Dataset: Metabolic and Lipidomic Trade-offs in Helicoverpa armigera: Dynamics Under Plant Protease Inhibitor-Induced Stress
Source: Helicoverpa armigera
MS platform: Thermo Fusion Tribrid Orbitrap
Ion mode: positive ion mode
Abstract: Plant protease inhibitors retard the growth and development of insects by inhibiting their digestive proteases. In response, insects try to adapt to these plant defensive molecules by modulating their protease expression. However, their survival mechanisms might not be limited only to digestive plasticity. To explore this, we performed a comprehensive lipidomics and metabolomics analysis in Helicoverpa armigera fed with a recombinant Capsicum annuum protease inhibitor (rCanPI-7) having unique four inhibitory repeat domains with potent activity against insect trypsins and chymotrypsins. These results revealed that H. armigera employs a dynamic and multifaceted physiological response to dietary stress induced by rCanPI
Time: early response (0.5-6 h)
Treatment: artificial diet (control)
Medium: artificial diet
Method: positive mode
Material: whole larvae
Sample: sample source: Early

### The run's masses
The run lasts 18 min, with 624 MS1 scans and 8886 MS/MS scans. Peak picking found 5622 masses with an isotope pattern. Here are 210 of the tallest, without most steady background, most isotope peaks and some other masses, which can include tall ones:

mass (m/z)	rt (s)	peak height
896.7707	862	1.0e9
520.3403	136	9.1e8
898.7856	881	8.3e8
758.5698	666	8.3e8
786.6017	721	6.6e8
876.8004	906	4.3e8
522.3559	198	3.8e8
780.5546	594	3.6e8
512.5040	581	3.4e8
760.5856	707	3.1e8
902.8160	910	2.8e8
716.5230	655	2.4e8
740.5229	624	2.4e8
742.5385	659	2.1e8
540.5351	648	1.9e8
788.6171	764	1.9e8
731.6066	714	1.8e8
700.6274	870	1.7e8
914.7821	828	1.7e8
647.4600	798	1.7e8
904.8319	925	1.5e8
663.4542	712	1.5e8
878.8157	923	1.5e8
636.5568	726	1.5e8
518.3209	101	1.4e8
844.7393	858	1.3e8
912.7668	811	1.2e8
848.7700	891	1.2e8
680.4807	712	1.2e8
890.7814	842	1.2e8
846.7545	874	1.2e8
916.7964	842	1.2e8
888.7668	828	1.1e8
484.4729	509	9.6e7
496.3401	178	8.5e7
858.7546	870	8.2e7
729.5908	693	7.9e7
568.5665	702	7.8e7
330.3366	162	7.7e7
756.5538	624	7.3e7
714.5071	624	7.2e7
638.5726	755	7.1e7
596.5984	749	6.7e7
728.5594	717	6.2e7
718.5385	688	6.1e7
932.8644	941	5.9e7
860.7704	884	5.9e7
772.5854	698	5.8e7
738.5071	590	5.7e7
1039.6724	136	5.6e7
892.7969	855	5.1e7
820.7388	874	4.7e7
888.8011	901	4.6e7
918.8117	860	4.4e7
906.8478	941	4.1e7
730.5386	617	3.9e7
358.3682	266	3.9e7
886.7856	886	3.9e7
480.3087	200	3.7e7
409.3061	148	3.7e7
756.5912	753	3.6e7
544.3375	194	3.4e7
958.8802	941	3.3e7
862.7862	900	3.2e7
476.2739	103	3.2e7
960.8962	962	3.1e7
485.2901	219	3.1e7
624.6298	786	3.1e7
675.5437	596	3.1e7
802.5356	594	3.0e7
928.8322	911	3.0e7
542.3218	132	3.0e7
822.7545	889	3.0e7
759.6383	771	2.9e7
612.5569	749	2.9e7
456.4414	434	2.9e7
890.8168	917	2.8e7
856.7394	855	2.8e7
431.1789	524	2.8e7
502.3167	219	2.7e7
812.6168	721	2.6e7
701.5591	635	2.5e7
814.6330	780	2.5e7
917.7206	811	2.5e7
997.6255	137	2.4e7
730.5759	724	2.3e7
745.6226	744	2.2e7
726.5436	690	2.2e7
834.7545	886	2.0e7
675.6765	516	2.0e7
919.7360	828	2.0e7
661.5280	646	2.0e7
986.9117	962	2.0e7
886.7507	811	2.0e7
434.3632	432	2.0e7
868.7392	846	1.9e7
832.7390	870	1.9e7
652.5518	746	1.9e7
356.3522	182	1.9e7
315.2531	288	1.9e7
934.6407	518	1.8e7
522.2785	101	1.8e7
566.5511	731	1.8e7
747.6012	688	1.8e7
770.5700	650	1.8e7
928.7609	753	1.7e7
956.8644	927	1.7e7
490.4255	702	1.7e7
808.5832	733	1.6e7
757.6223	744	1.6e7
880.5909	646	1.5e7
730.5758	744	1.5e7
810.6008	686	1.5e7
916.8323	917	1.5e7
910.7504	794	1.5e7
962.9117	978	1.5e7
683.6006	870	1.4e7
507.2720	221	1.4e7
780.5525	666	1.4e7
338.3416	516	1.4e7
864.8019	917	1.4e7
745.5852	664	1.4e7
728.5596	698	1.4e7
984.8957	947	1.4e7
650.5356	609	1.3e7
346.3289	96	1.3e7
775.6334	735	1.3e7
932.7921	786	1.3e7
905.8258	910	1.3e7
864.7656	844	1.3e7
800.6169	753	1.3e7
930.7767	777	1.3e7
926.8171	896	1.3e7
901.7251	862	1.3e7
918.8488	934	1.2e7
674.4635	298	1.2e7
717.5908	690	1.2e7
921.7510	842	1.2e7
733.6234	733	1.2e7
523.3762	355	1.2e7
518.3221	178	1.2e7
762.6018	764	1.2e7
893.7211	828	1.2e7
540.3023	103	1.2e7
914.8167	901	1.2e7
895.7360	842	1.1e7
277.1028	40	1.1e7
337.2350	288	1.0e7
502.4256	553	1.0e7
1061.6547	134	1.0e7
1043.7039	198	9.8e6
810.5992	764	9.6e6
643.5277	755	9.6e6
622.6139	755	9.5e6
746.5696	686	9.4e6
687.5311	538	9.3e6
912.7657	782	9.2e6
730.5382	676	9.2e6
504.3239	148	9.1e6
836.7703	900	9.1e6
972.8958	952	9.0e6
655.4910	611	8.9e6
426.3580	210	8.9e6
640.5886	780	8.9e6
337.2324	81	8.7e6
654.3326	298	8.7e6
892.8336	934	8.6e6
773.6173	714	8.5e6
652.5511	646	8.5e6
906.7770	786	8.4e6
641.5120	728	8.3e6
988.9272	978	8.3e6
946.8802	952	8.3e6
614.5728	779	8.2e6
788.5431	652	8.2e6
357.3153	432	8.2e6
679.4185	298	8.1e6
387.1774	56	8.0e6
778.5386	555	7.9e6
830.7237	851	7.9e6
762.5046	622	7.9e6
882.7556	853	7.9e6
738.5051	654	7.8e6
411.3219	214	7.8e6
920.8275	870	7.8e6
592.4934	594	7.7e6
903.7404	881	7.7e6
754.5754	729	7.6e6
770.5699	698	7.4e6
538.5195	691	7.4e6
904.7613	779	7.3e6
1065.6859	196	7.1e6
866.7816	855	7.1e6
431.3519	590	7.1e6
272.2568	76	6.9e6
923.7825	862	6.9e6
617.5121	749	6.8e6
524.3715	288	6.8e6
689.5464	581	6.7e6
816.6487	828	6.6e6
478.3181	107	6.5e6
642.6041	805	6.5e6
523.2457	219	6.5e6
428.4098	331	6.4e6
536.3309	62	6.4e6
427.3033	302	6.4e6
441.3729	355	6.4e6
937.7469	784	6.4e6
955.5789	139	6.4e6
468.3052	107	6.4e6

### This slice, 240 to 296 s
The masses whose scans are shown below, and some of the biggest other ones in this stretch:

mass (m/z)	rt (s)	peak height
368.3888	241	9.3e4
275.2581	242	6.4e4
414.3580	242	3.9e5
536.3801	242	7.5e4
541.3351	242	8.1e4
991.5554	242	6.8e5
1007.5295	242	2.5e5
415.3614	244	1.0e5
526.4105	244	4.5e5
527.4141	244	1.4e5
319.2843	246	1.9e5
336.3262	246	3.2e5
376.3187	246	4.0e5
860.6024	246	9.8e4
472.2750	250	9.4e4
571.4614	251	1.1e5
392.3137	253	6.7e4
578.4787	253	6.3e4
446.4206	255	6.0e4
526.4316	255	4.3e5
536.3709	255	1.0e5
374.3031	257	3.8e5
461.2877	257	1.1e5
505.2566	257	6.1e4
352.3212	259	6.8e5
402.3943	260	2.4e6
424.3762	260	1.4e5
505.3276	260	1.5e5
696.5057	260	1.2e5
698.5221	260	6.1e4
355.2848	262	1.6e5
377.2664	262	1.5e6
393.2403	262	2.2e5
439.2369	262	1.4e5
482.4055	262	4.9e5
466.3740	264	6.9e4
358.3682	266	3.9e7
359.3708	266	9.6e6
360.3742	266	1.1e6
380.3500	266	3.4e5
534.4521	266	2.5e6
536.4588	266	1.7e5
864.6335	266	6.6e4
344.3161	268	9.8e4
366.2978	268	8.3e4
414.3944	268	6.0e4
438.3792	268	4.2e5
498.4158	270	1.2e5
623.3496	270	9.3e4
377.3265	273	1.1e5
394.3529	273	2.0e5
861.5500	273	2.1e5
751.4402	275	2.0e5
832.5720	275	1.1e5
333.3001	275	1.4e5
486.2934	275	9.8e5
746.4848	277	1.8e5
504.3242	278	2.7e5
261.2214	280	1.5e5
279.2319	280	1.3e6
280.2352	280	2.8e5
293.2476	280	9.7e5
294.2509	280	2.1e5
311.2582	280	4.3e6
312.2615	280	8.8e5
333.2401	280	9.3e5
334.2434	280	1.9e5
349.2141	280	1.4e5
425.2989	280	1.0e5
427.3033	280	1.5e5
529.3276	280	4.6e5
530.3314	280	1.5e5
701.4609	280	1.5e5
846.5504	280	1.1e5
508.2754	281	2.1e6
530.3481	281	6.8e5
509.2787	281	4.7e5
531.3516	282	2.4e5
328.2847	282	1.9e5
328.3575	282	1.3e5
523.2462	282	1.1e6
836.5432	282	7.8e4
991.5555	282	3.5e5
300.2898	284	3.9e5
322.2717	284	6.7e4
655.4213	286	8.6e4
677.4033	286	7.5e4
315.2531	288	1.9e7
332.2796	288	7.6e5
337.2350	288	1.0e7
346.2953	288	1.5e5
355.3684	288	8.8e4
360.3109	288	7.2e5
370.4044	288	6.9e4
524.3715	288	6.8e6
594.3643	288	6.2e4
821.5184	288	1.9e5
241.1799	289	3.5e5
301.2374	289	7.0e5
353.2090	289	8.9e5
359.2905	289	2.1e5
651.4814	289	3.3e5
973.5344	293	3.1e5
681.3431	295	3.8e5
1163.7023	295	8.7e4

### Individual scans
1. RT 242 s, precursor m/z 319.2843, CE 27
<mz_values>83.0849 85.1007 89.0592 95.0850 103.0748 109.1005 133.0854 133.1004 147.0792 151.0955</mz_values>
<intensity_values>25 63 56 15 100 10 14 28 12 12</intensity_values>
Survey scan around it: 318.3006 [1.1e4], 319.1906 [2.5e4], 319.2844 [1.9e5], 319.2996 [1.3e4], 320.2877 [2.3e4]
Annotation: C18H39O4+; most likely C18H38O4 as [M+H]+. No structure assigned. Class: Organooxygen compounds.
Chance of each structure for C18H38O4 [M+H]+: 1-[2-[2-(2-methoxyethoxy)ethoxy]ethoxy]undecane, CCCCCCCCCCCOCCOCCOCCOC (0.11) | none of these (0.89)
Annotated peaks: 83.0849 C6H11+ | 85.1007 C6H13+ | 95.0850 C7H11+ | 103.0748 C5H11O2+ | 109.1005 C8H13+ | 133.1004 C10H13+ | 151.0955 C6H15O4+ loss of C12H24

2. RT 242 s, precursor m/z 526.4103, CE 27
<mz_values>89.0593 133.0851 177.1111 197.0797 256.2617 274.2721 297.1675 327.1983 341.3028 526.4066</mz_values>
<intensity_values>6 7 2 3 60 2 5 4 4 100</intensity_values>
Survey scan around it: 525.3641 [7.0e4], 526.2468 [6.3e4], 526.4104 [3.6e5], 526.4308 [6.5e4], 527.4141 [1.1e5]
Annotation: Ion C30H56NO6+; neutral C30H55NO6, RDBE 4; structure open.
Annotated peaks: 197.0797 C10H13O4+ | 256.2617 C16H34NO+ | 297.1675 C16H25O5+ | 341.3028 C21H41O3+ loss of C9H15NO3 | 526.4066 precursor

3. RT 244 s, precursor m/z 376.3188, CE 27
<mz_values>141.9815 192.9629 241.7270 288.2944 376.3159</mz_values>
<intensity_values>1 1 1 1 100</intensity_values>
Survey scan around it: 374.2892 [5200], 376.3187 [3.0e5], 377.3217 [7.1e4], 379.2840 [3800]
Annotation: The ion is C22H43NNaO2+. This ion alone may not settle the call.

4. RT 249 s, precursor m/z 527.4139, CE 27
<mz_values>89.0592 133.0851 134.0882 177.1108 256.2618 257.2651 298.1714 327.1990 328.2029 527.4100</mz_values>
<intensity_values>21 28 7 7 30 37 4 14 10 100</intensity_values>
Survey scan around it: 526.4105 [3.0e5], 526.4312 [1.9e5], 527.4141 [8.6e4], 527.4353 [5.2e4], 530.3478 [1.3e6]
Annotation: Low-mass fragments fit 133.0851 C6H13O3+, 89.0592 C4H9O2+.

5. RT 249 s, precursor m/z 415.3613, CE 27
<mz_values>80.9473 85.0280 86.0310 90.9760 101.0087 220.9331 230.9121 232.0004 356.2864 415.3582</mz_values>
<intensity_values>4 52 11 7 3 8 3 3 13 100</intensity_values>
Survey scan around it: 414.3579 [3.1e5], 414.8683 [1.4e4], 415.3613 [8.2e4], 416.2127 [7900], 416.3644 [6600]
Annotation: The ion is C24H48NO4+. The selected precursor is its M+1 isotope peak.

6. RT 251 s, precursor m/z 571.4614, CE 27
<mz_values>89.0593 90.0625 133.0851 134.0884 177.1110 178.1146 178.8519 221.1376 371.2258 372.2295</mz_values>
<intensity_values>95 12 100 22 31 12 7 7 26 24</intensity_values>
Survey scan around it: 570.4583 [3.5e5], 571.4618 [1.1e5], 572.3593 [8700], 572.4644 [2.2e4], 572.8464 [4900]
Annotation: C29H64NO9+; most likely C29H60O9 as [M+NH4]+. No structure assigned. Class: Organooxygen compounds. The selected precursor is its M+1 isotope peak.

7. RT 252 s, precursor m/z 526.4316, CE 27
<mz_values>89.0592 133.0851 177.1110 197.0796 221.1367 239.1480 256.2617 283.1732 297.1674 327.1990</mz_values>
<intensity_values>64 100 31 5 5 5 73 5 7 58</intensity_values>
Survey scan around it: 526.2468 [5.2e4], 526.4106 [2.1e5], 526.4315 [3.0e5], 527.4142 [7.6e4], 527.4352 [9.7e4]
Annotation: Best ion formula, uncertain: C27H60NO8+.
Annotated peaks: 197.0796 C10H13O4+ | 239.1480 C10H23O6+ | 256.2617 C16H34NO+ | 283.1732 C12H27O7+ | 327.1990 C14H31O8+ loss of C13H29N

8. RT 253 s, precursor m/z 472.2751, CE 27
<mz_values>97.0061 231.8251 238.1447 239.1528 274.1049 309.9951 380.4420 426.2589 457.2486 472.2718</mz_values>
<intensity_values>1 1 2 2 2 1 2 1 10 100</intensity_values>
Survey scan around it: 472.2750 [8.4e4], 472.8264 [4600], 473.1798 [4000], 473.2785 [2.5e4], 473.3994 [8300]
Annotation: C33H34N3+; most likely C33H33N3 as [M+H]+. No structure assigned. A better scan would help confirm this.
Chance of each structure for C33H33N3 [M+H]+: CN(C)c1ccc(C(c2ccc(N(C)C)cc2)c2ccc(Nc3ccccc3)c3ccccc23)cc1 (0.40) | none of these (0.60)
Annotated peaks: 238.1447 C16H18N2+• | 239.1528 C16H19N2+ | 457.2486 C32H31N3+• | 472.2718 precursor

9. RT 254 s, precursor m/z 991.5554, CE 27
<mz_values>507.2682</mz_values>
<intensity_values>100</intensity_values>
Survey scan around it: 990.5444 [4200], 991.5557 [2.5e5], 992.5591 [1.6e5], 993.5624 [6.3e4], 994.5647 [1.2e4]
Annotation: Tentatively CCCc1ccc(C2OC(C(O)CO)C3OC(c4ccc(CCC)cc4)OC(CCC)C3O2)cc1 (C29H40O6, [2M+Na]+). This ion alone may not settle the call.
Annotated peaks: 507.2682 C29H40NaO6+

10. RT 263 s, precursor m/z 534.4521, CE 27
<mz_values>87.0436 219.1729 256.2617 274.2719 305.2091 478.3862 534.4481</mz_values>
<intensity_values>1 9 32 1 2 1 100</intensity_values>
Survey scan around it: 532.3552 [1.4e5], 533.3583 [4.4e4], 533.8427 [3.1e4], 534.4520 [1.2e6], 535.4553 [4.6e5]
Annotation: Best ion formula, uncertain: C33H60NO4+.
Annotated peaks: 219.1729 C15H23O+ | 256.2617 C16H34NO+ | 305.2091 C19H29O3+ | 534.4481 precursor

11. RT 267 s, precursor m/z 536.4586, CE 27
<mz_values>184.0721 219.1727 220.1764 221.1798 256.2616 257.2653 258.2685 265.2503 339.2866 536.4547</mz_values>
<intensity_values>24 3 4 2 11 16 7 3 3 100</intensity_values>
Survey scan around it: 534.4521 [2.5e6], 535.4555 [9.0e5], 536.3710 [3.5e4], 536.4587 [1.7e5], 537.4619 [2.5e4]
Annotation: Not annotated.

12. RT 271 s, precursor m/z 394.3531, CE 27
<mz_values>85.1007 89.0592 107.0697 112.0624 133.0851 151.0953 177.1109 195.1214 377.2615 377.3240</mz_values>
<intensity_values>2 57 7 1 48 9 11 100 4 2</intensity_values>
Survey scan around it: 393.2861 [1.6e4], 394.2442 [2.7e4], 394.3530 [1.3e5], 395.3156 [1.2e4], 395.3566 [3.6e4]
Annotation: C21H48NO5+; most likely C21H44O5 as [M+NH4]+. No structure assigned. Class: Organooxygen compounds.
Chance of each structure for C21H44O5 [M+NH4]+: 2-[2-[2-(2-tridecoxyethoxy)ethoxy]ethoxy]ethanol, CCCCCCCCCCCCCOCCOCCOCCOCCO (0.13) | 2-[2-[2-(2-tridecan-7-yloxyethoxy)ethoxy]ethoxy]ethanol, CCCCCCC(CCCCCC)OCCOCCOCCOCCO (0.06) | CCCCCCCCCCCC(C)OCCOCCOCCOCCO (in silico) (0.04) | none of these (0.77)
Annotated peaks: 107.0697 C4H11O3+ | 151.0953 C6H15O4+ | 195.1214 C8H19O5+ loss of C13H29N

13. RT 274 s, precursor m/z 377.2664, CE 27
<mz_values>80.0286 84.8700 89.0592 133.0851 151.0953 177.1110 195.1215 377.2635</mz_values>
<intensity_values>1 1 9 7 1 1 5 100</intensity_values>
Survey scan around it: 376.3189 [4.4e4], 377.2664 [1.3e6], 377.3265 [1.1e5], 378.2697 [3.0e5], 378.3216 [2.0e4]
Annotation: Low-mass fragments fit 133.0851 C6H13O3+, 89.0592 C4H9O2+.

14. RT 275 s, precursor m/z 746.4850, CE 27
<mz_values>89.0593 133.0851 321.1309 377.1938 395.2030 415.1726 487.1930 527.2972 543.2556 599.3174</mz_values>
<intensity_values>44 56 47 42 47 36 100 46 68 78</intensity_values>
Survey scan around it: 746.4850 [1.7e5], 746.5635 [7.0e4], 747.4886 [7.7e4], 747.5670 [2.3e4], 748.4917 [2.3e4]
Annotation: Best ion formula, uncertain: C42H68NO10+.
Annotated peaks: 321.1309 C17H21O6+ | 377.1938 C21H29O6+ | 395.2030 C21H31O7+ | 415.1726 C23H27O7+ | 527.2972 C31H43O7+

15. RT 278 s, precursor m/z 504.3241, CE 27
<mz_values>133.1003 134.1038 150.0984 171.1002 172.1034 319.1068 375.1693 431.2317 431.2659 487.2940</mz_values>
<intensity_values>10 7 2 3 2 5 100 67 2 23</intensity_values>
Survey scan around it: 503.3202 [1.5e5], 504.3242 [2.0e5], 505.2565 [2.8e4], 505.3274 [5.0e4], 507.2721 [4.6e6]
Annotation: Best ion formula, uncertain: C29H47NO4P+.
Chance of each structure for C29H43O4P [M+NH4]+: CC(C)(C)c1cc2c(c(C(C)(C)C)c1)OP(=O)(O)Oc1c(cc(C(C)(C)C)cc1C(C)(C)C)C2 (0.29) | none of these (0.71)
Annotated peaks: 133.1003 C10H13+ | 319.1068 C17H20O4P+ loss of C12H27N | 375.1693 C21H28O4P+ loss of C8H19N | 431.2317 C25H36O4P+ loss of C4H11N | 487.2940 C29H44O4P+ loss of NH3

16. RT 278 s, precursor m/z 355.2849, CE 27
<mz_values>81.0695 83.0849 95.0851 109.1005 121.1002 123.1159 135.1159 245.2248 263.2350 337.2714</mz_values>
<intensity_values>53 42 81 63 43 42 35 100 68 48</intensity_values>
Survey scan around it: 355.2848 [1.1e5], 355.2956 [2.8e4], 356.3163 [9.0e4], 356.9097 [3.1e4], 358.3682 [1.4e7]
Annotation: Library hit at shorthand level: MG 18:2 | C21H38O4 | [M+H]+.
Annotated peaks: 81.0695 C6H9+ | 83.0849 C6H11+ | 95.0851 C7H11+ | 109.1005 C8H13+ | 121.1002 C9H13+ | 123.1159 C9H15+ | 135.1159 C10H15+ | 245.2248 C18H29+ | 263.2350 C18H31O+ loss of C3H8O3 | 337.2714 C21H37O3+ loss of H2O

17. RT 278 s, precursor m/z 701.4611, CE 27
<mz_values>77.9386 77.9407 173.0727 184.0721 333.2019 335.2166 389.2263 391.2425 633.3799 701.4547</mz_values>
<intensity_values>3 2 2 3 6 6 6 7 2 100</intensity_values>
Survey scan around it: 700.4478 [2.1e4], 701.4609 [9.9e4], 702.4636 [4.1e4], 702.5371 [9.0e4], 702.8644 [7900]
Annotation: Candidate ion formulas, none certain: C39H66NaO9+ 0.09.

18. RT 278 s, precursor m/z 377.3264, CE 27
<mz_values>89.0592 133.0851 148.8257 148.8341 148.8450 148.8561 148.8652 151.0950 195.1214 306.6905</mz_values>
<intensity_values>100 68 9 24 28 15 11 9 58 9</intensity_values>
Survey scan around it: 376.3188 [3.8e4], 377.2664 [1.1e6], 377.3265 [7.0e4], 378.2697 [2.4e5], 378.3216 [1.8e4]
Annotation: C21H45O5+; most likely C21H44O5 as [M+H]+. No structure assigned. Class: Organooxygen compounds. A better scan would help confirm this. The spectrum may be mixed.
Chance of each structure for C21H44O5 [M+H]+: 2-[2-[2-(2-tridecoxyethoxy)ethoxy]ethoxy]ethanol, CCCCCCCCCCCCCOCCOCCOCCOCCO (0.42) | 2-[2-[2-[2-(11-methyldodecoxy)ethoxy]ethoxy]ethoxy]ethanol, CC(C)CCCCCCCCCCOCCOCCOCCOCCO (0.03) | none of these (0.55)
Annotated peaks: 151.0950 C6H15O4+ | 195.1214 C8H19O5+ loss of C13H26

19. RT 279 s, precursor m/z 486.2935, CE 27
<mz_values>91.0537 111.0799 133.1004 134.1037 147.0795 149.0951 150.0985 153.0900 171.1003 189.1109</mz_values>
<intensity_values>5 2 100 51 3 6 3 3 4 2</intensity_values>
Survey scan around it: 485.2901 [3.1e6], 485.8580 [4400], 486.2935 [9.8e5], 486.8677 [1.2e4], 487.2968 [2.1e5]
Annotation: Tentatively CCCc1ccc(C2OC(C(O)CO)C3OC(c4ccc(CCC)cc4)OC(CCC)C3O2)cc1 (C29H40O6, [M+H]+). Class: Benzene and substituted derivatives. The selected precursor is its M+1 isotope peak.

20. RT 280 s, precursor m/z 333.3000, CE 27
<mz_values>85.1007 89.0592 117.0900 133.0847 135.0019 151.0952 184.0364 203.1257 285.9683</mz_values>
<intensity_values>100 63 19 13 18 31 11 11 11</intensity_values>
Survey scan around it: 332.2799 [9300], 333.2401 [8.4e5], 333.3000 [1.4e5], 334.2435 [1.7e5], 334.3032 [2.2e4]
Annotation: C19H41O4+; most likely C19H40O4 as [M+H]+. No structure assigned. The spectrum may be mixed.
Chance of each structure for C19H40O4 [M+H]+: 1-[1-(1-decoxypropan-2-yloxy)propan-2-yloxy]propan-2-ol, CCCCCCCCCCOCC(C)OCC(C)OCC(C)O (0.26) | 2-[2-(2-tridecoxyethoxy)ethoxy]ethanol, CCCCCCCCCCCCCOCCOCCOCCO (0.11) | CC(CO)OCC(C)OCC(C)OC(C)(C)C(C)CC(C)(C)C (0.03) | none of these (0.60)
Annotated peaks: 85.1007 C6H13+ | 117.0900 C6H13O2+ | 151.0952 C6H15O4+ loss of C13H26

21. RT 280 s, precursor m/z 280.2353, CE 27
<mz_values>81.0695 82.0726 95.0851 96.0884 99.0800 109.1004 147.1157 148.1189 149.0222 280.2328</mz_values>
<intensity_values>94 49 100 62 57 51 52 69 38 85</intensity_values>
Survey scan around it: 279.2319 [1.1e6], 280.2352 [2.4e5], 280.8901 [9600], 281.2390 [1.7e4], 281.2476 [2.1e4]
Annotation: The ion is C18H31O2+. The selected precursor is its M+1 isotope peak.

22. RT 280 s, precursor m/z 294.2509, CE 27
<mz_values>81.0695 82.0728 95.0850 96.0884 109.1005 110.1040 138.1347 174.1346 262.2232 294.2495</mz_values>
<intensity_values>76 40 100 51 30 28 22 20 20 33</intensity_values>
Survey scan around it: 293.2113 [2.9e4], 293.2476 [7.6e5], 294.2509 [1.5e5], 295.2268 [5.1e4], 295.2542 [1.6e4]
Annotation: The ion is C19H33O2+. The selected precursor is its M+1 isotope peak.

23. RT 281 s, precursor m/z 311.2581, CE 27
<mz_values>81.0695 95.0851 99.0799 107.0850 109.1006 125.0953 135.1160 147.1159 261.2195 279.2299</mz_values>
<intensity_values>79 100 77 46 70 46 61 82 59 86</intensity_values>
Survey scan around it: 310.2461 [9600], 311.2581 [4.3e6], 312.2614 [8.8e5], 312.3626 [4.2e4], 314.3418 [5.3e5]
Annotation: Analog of FA 18:2;O; mass difference +14.0157, +CH2. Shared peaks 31, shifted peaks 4. Likely C19H34O3, observed as [M+H]+. Most simply one more CH2 (methylated form or homolog), position undetermined. The link is tentative.
Annotated peaks: 81.0695 C6H9+ | 95.0851 C7H11+ | 99.0799 C6H11O+ | 107.0850 C8H11+ | 109.1006 C8H13+ | 125.0953 C8H13O+ loss of C11H22O2 | 135.1160 C10H15+ loss of C9H20O3 | 147.1159 C11H15+ | 261.2195 C18H29O+ | 279.2299 C18H31O2+ loss of CH4O

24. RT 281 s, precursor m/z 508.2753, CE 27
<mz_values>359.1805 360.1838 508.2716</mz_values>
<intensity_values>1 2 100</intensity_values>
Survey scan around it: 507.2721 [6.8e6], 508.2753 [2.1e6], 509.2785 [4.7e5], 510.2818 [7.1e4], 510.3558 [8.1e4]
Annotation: Likely CCCc1ccc(C2OC(C(O)CO)C3OC(c4ccc(CCC)cc4)OC(CCC)C3O2)cc1 (C29H40O6, [M+Na]+). The selected precursor is its M+1 isotope peak.

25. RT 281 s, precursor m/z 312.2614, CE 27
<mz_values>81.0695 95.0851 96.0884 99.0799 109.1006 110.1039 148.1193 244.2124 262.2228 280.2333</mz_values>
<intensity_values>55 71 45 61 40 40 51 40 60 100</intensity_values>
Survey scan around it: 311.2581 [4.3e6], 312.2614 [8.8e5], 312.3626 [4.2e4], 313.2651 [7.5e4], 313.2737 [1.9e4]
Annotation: The ion is C19H35O3+. The selected precursor is its M+1 isotope peak.

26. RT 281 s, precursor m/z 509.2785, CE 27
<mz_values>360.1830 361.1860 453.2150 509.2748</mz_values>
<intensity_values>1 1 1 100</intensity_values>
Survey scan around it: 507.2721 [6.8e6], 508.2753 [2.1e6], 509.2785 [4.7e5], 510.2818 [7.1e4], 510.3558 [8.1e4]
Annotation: Best ion formula, uncertain: C29H40NaO6+. The selected precursor is its M+2 isotope peak.

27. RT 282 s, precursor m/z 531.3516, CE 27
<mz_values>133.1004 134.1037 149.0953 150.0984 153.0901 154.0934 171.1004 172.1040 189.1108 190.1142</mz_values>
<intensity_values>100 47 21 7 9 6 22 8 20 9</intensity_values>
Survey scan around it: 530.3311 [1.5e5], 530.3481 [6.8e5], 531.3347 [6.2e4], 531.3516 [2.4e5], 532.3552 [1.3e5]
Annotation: C31H48NO6+; most likely C31H44O6 as [M+NH4]+. No structure assigned. Class: Benzene and substituted derivatives. The selected precursor is its M+1 isotope peak.

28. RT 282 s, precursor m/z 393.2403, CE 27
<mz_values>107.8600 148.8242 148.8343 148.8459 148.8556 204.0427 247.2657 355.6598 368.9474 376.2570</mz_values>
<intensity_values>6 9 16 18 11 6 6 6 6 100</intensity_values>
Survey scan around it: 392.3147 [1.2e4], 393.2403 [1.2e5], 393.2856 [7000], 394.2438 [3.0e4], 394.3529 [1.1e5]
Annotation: Comes out with scan 16, and the two masses fit one molecule, C21H38O4, as [M+H]+ there and [M+K]+ here. The ion is then C21H38KO4+.

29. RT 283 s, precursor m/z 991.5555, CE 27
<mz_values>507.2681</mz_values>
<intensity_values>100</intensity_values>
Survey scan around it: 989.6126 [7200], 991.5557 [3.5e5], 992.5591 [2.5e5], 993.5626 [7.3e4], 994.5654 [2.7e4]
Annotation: Tentatively CCCc1ccc(C2OC(C(O)CO)C3OC(c4ccc(CCC)cc4)OC(CCC)C3O2)cc1 (C29H40O6, [2M+Na]+). This ion alone may not settle the call.
Annotated peaks: 507.2681 C29H40NaO6+

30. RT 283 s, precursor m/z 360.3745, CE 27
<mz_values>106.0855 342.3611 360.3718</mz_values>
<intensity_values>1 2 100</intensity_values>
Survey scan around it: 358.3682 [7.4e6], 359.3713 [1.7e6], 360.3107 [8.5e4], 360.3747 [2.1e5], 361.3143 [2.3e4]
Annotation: Best ion formula, uncertain: C22H48NO2+. The selected precursor is its M+2 isotope peak.

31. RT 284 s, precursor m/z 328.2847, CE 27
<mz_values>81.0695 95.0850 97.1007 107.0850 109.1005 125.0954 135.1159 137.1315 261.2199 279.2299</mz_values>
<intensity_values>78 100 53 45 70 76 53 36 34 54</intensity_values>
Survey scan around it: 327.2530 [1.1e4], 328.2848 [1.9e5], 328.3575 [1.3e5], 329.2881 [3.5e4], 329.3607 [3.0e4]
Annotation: Appears at about the same time as scan 23, and together they fit one molecule, C19H34O3, as [M+H]+ there and [M+NH4]+ here. The ion is then C19H38NO3+.
Annotated peaks: 81.0695 C6H9+ | 95.0850 C7H11+ | 97.1007 C7H13+ | 107.0850 C8H11+ | 109.1005 C8H13+ | 125.0954 C8H13O+ | 135.1159 C10H15+ | 137.1315 C10H17+ loss of C9H21NO3 | 261.2199 C18H29O+ | 279.2299 C18H31O2+

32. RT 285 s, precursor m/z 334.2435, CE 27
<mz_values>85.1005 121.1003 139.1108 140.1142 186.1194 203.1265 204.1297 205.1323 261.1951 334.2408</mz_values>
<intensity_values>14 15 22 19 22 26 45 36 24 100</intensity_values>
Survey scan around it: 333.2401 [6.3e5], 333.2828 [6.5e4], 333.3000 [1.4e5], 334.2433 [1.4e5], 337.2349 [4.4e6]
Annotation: Low-mass fragments fit 121.1003 C9H13+, 85.1005 C6H13+.

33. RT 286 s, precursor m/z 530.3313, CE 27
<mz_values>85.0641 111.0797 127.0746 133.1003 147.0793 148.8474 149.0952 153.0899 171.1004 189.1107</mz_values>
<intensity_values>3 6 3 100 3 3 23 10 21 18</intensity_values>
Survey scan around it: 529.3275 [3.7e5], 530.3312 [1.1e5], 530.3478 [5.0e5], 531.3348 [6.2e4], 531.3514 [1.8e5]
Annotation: Low-mass fragments fit 171.1004 C9H15O3+, 149.0952 C10H13O+, 133.1003 C10H13+, 111.0797 C7H11O+. Candidate ion formulas, none certain: C27H48NO9+ 0.45. The spectrum may be mixed.

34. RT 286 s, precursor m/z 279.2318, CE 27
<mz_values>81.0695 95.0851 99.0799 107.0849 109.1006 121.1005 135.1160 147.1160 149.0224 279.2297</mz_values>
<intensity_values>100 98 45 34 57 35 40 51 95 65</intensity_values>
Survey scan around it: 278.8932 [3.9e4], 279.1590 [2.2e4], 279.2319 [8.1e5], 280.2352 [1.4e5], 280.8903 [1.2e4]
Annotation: The ion is C18H31O2+.
Annotated peaks: 81.0695 C6H9+ loss of C12H22O2 | 95.0851 C7H11+ loss of C11H20O2 | 99.0799 C6H11O+ loss of C12H20O | 107.0849 C8H11+ loss of C10H20O2 | 109.1006 C8H13+ loss of C10H18O2 | 121.1005 C9H13+ loss of C9H18O2 | 135.1160 C10H15+ loss of C8H16O2 | 147.1160 C11H15+ loss of C7H16O2 | 279.2297 precursor

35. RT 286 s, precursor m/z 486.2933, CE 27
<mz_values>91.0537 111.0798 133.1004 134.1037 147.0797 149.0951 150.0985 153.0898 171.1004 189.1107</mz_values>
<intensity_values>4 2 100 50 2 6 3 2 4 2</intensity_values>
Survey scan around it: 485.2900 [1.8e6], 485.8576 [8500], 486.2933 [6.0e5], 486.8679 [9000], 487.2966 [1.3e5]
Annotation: Tentatively CCCc1ccc(C2OC(C(O)CO)C3OC(c4ccc(CCC)cc4)OC(CCC)C3O2)cc1 (C29H40O6, [M+H]+). The selected precursor is its M+1 isotope peak.

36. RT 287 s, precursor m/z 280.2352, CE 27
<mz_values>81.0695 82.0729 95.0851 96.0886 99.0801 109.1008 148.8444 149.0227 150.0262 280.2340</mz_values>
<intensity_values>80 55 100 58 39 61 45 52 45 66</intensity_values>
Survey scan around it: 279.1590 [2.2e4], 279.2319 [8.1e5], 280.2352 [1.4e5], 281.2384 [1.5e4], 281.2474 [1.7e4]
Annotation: The ion is C18H31O2+. The selected precursor is its M+1 isotope peak.

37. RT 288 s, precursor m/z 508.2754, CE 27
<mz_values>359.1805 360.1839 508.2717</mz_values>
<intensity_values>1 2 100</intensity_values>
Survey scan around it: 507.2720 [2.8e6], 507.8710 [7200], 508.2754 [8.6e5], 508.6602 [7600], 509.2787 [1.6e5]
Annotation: Best ion formula, uncertain: C29H40NaO6+. The selected precursor is its M+1 isotope peak.

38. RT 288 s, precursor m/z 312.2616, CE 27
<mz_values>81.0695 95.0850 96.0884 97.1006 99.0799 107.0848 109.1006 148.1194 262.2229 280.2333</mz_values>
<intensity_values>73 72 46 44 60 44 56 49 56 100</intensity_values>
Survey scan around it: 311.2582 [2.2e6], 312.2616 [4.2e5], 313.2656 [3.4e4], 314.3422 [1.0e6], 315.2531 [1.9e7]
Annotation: The ion is C19H35O3+. The selected precursor is its M+1 isotope peak.

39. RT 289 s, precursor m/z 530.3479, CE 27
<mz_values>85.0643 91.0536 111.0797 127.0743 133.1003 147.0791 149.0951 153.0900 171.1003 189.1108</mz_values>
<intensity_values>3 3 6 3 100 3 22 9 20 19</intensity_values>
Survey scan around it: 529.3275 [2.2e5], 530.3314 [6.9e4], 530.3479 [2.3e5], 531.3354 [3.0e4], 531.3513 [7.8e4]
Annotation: C31H48NO6+; most likely C31H44O6 as [M+NH4]+. No structure assigned.
Annotated peaks: 111.0797 C7H11O+ | 133.1003 C10H13+ | 149.0951 C10H13O+ | 153.0900 C9H13O2+ | 171.1003 C9H15O3+ | 189.1108 C9H17O4+

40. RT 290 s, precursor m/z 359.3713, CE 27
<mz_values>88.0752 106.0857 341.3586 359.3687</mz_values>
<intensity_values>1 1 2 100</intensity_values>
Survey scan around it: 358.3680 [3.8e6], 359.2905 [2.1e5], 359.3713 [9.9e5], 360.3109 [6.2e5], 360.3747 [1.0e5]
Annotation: The ion is C22H48NO2+. The selected precursor is its M+1 isotope peak.

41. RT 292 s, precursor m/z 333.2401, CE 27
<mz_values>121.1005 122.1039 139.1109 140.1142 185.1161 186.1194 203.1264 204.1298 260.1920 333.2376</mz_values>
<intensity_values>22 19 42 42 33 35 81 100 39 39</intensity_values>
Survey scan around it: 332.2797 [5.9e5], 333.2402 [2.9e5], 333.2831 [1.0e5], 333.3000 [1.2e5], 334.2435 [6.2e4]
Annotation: Comes out with scan 23, and together they fit one molecule, C19H34O3, as [M+H]+ there and [M+Na]+ here. That would make the ion C19H34NaO3+.

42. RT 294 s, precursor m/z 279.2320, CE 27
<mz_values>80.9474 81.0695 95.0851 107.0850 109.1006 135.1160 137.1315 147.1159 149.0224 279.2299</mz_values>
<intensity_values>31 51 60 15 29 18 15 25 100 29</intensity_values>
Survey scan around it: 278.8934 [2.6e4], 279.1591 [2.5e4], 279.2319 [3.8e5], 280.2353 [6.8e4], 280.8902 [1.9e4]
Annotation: The ion is C18H31O2+.
Annotated peaks: 81.0695 C6H9+ loss of C12H22O2 | 95.0851 C7H11+ loss of C11H20O2 | 107.0850 C8H11+ loss of C10H20O2 | 109.1006 C8H13+ loss of C10H18O2 | 135.1160 C10H15+ loss of C8H16O2 | 137.1315 C10H17+ loss of C8H14O2 | 147.1159 C11H15+ loss of C7H16O2 | 279.2299 precursor

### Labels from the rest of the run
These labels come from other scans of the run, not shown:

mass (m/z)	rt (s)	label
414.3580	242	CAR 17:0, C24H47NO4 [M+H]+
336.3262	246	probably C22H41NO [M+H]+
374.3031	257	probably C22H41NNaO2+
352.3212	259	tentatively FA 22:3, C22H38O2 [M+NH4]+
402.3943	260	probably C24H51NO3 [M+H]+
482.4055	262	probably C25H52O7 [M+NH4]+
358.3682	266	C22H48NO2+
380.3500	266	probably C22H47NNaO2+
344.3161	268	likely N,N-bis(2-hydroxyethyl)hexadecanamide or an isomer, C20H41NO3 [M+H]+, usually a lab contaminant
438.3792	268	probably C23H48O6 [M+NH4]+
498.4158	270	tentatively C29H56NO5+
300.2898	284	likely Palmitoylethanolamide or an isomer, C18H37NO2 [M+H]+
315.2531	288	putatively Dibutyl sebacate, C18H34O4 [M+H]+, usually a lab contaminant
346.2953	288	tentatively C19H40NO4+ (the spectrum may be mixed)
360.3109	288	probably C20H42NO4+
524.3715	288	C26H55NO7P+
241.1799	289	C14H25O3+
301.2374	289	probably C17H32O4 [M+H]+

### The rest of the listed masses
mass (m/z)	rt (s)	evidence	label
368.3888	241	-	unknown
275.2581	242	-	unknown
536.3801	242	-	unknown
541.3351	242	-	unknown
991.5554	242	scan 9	tentatively CCCc1ccc(C2OC(C(O)CO)C3OC(c4ccc(CCC)cc4)OC(CCC)C3O2)cc1, C29H40O6 [2M+Na]+
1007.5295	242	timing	probably [2M+K]+ of the molecule that gives 991.5554 (C29H40O6)
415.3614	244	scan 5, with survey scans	probably an isotope peak of 414.3580
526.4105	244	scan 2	C30H56NO6+
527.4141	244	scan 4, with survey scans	probably an isotope peak of 526.4105
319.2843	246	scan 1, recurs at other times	probably C18H38O4 [M+H]+ (perhaps background, or a peak's tail)
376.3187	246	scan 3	probably C22H43NNaO2+
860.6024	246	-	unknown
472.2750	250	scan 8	probably C33H33N3 [M+H]+
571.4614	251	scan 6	perhaps an isotope peak of C29H64NO9+
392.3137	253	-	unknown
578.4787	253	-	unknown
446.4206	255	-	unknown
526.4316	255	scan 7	tentatively C27H60NO8+
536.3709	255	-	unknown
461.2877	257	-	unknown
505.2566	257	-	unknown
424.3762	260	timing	probably [M+Na]+ of the molecule that gives 402.3943 (C24H51NO3)
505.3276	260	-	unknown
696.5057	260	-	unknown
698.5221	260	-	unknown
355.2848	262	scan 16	putatively MG 18:2, C21H38O4 [M+H]+
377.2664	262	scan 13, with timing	probably [M+Na]+ of the molecule that gives 355.2848 (putatively MG 18:2)
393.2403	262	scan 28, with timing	probably [M+K]+ of the molecule that gives 355.2848 (putatively MG 18:2)
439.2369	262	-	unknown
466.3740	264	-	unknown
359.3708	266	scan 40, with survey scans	probably an isotope peak of 358.3682
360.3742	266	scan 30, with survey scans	probably an isotope peak of 358.3682
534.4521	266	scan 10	tentatively C33H60NO4+
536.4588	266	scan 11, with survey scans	probably an isotope peak of 534.4521
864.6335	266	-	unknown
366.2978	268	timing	probably [M+Na]+ of the molecule that gives 344.3161 (likely N,N-bis(2-hydroxyethyl)hexadecanamide or an isomer), usually a lab contaminant
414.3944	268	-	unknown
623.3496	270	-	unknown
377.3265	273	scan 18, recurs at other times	probably C21H44O5 [M+H]+ (the spectrum may be mixed) (perhaps background, or a peak's tail)
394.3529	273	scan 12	probably C21H44O5 [M+NH4]+
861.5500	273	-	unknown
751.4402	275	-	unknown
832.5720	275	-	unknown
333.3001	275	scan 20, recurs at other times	probably C19H40O4 [M+H]+ (the spectrum may be mixed) (perhaps background, or a peak's tail)
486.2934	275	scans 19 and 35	perhaps an isotope peak of C29H41O6+
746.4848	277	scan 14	tentatively C42H68NO10+
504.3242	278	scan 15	tentatively C29H47NO4P+
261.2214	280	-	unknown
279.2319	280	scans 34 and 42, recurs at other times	C18H31O2+ (perhaps background, or a peak's tail)
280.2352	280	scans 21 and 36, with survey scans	probably an isotope peak of 279.2319
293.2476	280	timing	probably [M+H-H2O]+ of the molecule that gives 311.2582 (C19H34O3)
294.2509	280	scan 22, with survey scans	probably an isotope peak of 293.2476
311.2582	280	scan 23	probably C19H34O3 [M+H]+
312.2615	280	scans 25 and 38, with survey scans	probably an isotope peak of 311.2582
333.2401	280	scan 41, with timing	probably [M+Na]+ of the molecule that gives 311.2582 (C19H34O3)
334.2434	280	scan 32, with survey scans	probably an isotope peak of 333.2401
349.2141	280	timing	probably [M+K]+ of the molecule that gives 311.2582 (C19H34O3)
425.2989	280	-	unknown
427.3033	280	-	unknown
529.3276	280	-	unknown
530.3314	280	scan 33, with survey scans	probably an isotope peak of 529.3276
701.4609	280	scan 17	unknown
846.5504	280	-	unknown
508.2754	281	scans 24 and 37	perhaps an isotope peak of C29H40NaO6+
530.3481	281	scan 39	probably C31H44O6 [M+NH4]+
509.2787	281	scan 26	perhaps an isotope peak of C29H40NaO6+
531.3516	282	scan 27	perhaps an isotope peak of C31H48NO6+
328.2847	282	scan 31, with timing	probably [M+NH4]+ of the molecule that gives 311.2582 (C19H34O3)
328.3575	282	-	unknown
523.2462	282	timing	probably [M+K]+ of the molecule that gives 991.5555 (C29H40O6)
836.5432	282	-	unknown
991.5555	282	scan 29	tentatively CCCc1ccc(C2OC(C(O)CO)C3OC(c4ccc(CCC)cc4)OC(CCC)C3O2)cc1, C29H40O6 [2M+Na]+
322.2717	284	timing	probably [M+Na]+ of the molecule that gives 300.2898 (likely Palmitoylethanolamide or an isomer)
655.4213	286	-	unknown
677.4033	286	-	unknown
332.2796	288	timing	probably [M+NH4]+ of the molecule that gives 315.2531 (putatively Dibutyl sebacate), usually a lab contaminant
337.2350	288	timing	probably [M+Na]+ of the molecule that gives 315.2531 (putatively Dibutyl sebacate), usually a lab contaminant
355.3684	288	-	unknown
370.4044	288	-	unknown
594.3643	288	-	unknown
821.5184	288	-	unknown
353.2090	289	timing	probably [M+K]+ of the molecule that gives 315.2531 (putatively Dibutyl sebacate), usually a lab contaminant
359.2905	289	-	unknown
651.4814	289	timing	probably [2M+Na]+ of the molecule that gives 315.2531 (putatively Dibutyl sebacate), usually a lab contaminant
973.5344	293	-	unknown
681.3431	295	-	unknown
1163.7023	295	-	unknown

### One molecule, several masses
- At 242 s, 2 masses probably come from one molecule, tentatively CCCc1ccc(C2OC(C(O)CO)C3OC(c4ccc(CCC)cc4)OC(CCC)C3O2)cc1 (C29H40O6): 991.5554 [2M+Na]+ and 1007.5295 [2M+K]+.
- At 260 s, 2 masses probably come from one molecule, C24H51NO3: 402.3943 [M+H]+ and 424.3762 [M+Na]+.
- At 262 s, 3 masses probably come from one molecule, putatively MG 18:2 (C21H38O4): 355.2848 [M+H]+, 377.2664 [M+Na]+ and 393.2403 [M+K]+.
- At 268 s, 2 masses probably come from one molecule, likely N,N-bis(2-hydroxyethyl)hexadecanamide or an isomer (C20H41NO3), usually a lab contaminant: 344.3161 [M+H]+ and 366.2978 [M+Na]+.
- At 280 s, 5 masses probably come from one molecule, C19H34O3: 311.2582 [M+H]+, 333.2401 [M+Na]+, 328.2847 [M+NH4]+, 349.2141 [M+K]+ and 293.2476 [M+H-H2O]+.
- At 282 s, 2 masses probably come from one molecule, tentatively CCCc1ccc(C2OC(C(O)CO)C3OC(c4ccc(CCC)cc4)OC(CCC)C3O2)cc1 (C29H40O6): 991.5555 [2M+Na]+ and 523.2462 [M+K]+.
- At 284 s, 2 masses probably come from one molecule, likely Palmitoylethanolamide or an isomer (C18H37NO2): 300.2898 [M+H]+ and 322.2717 [M+Na]+.
- At 288 s, 5 masses probably come from one molecule, putatively Dibutyl sebacate (C18H34O4), usually a lab contaminant: 315.2531 [M+H]+, 337.2350 [M+Na]+, 332.2796 [M+NH4]+, 353.2090 [M+K]+ and 651.4814 [2M+Na]+.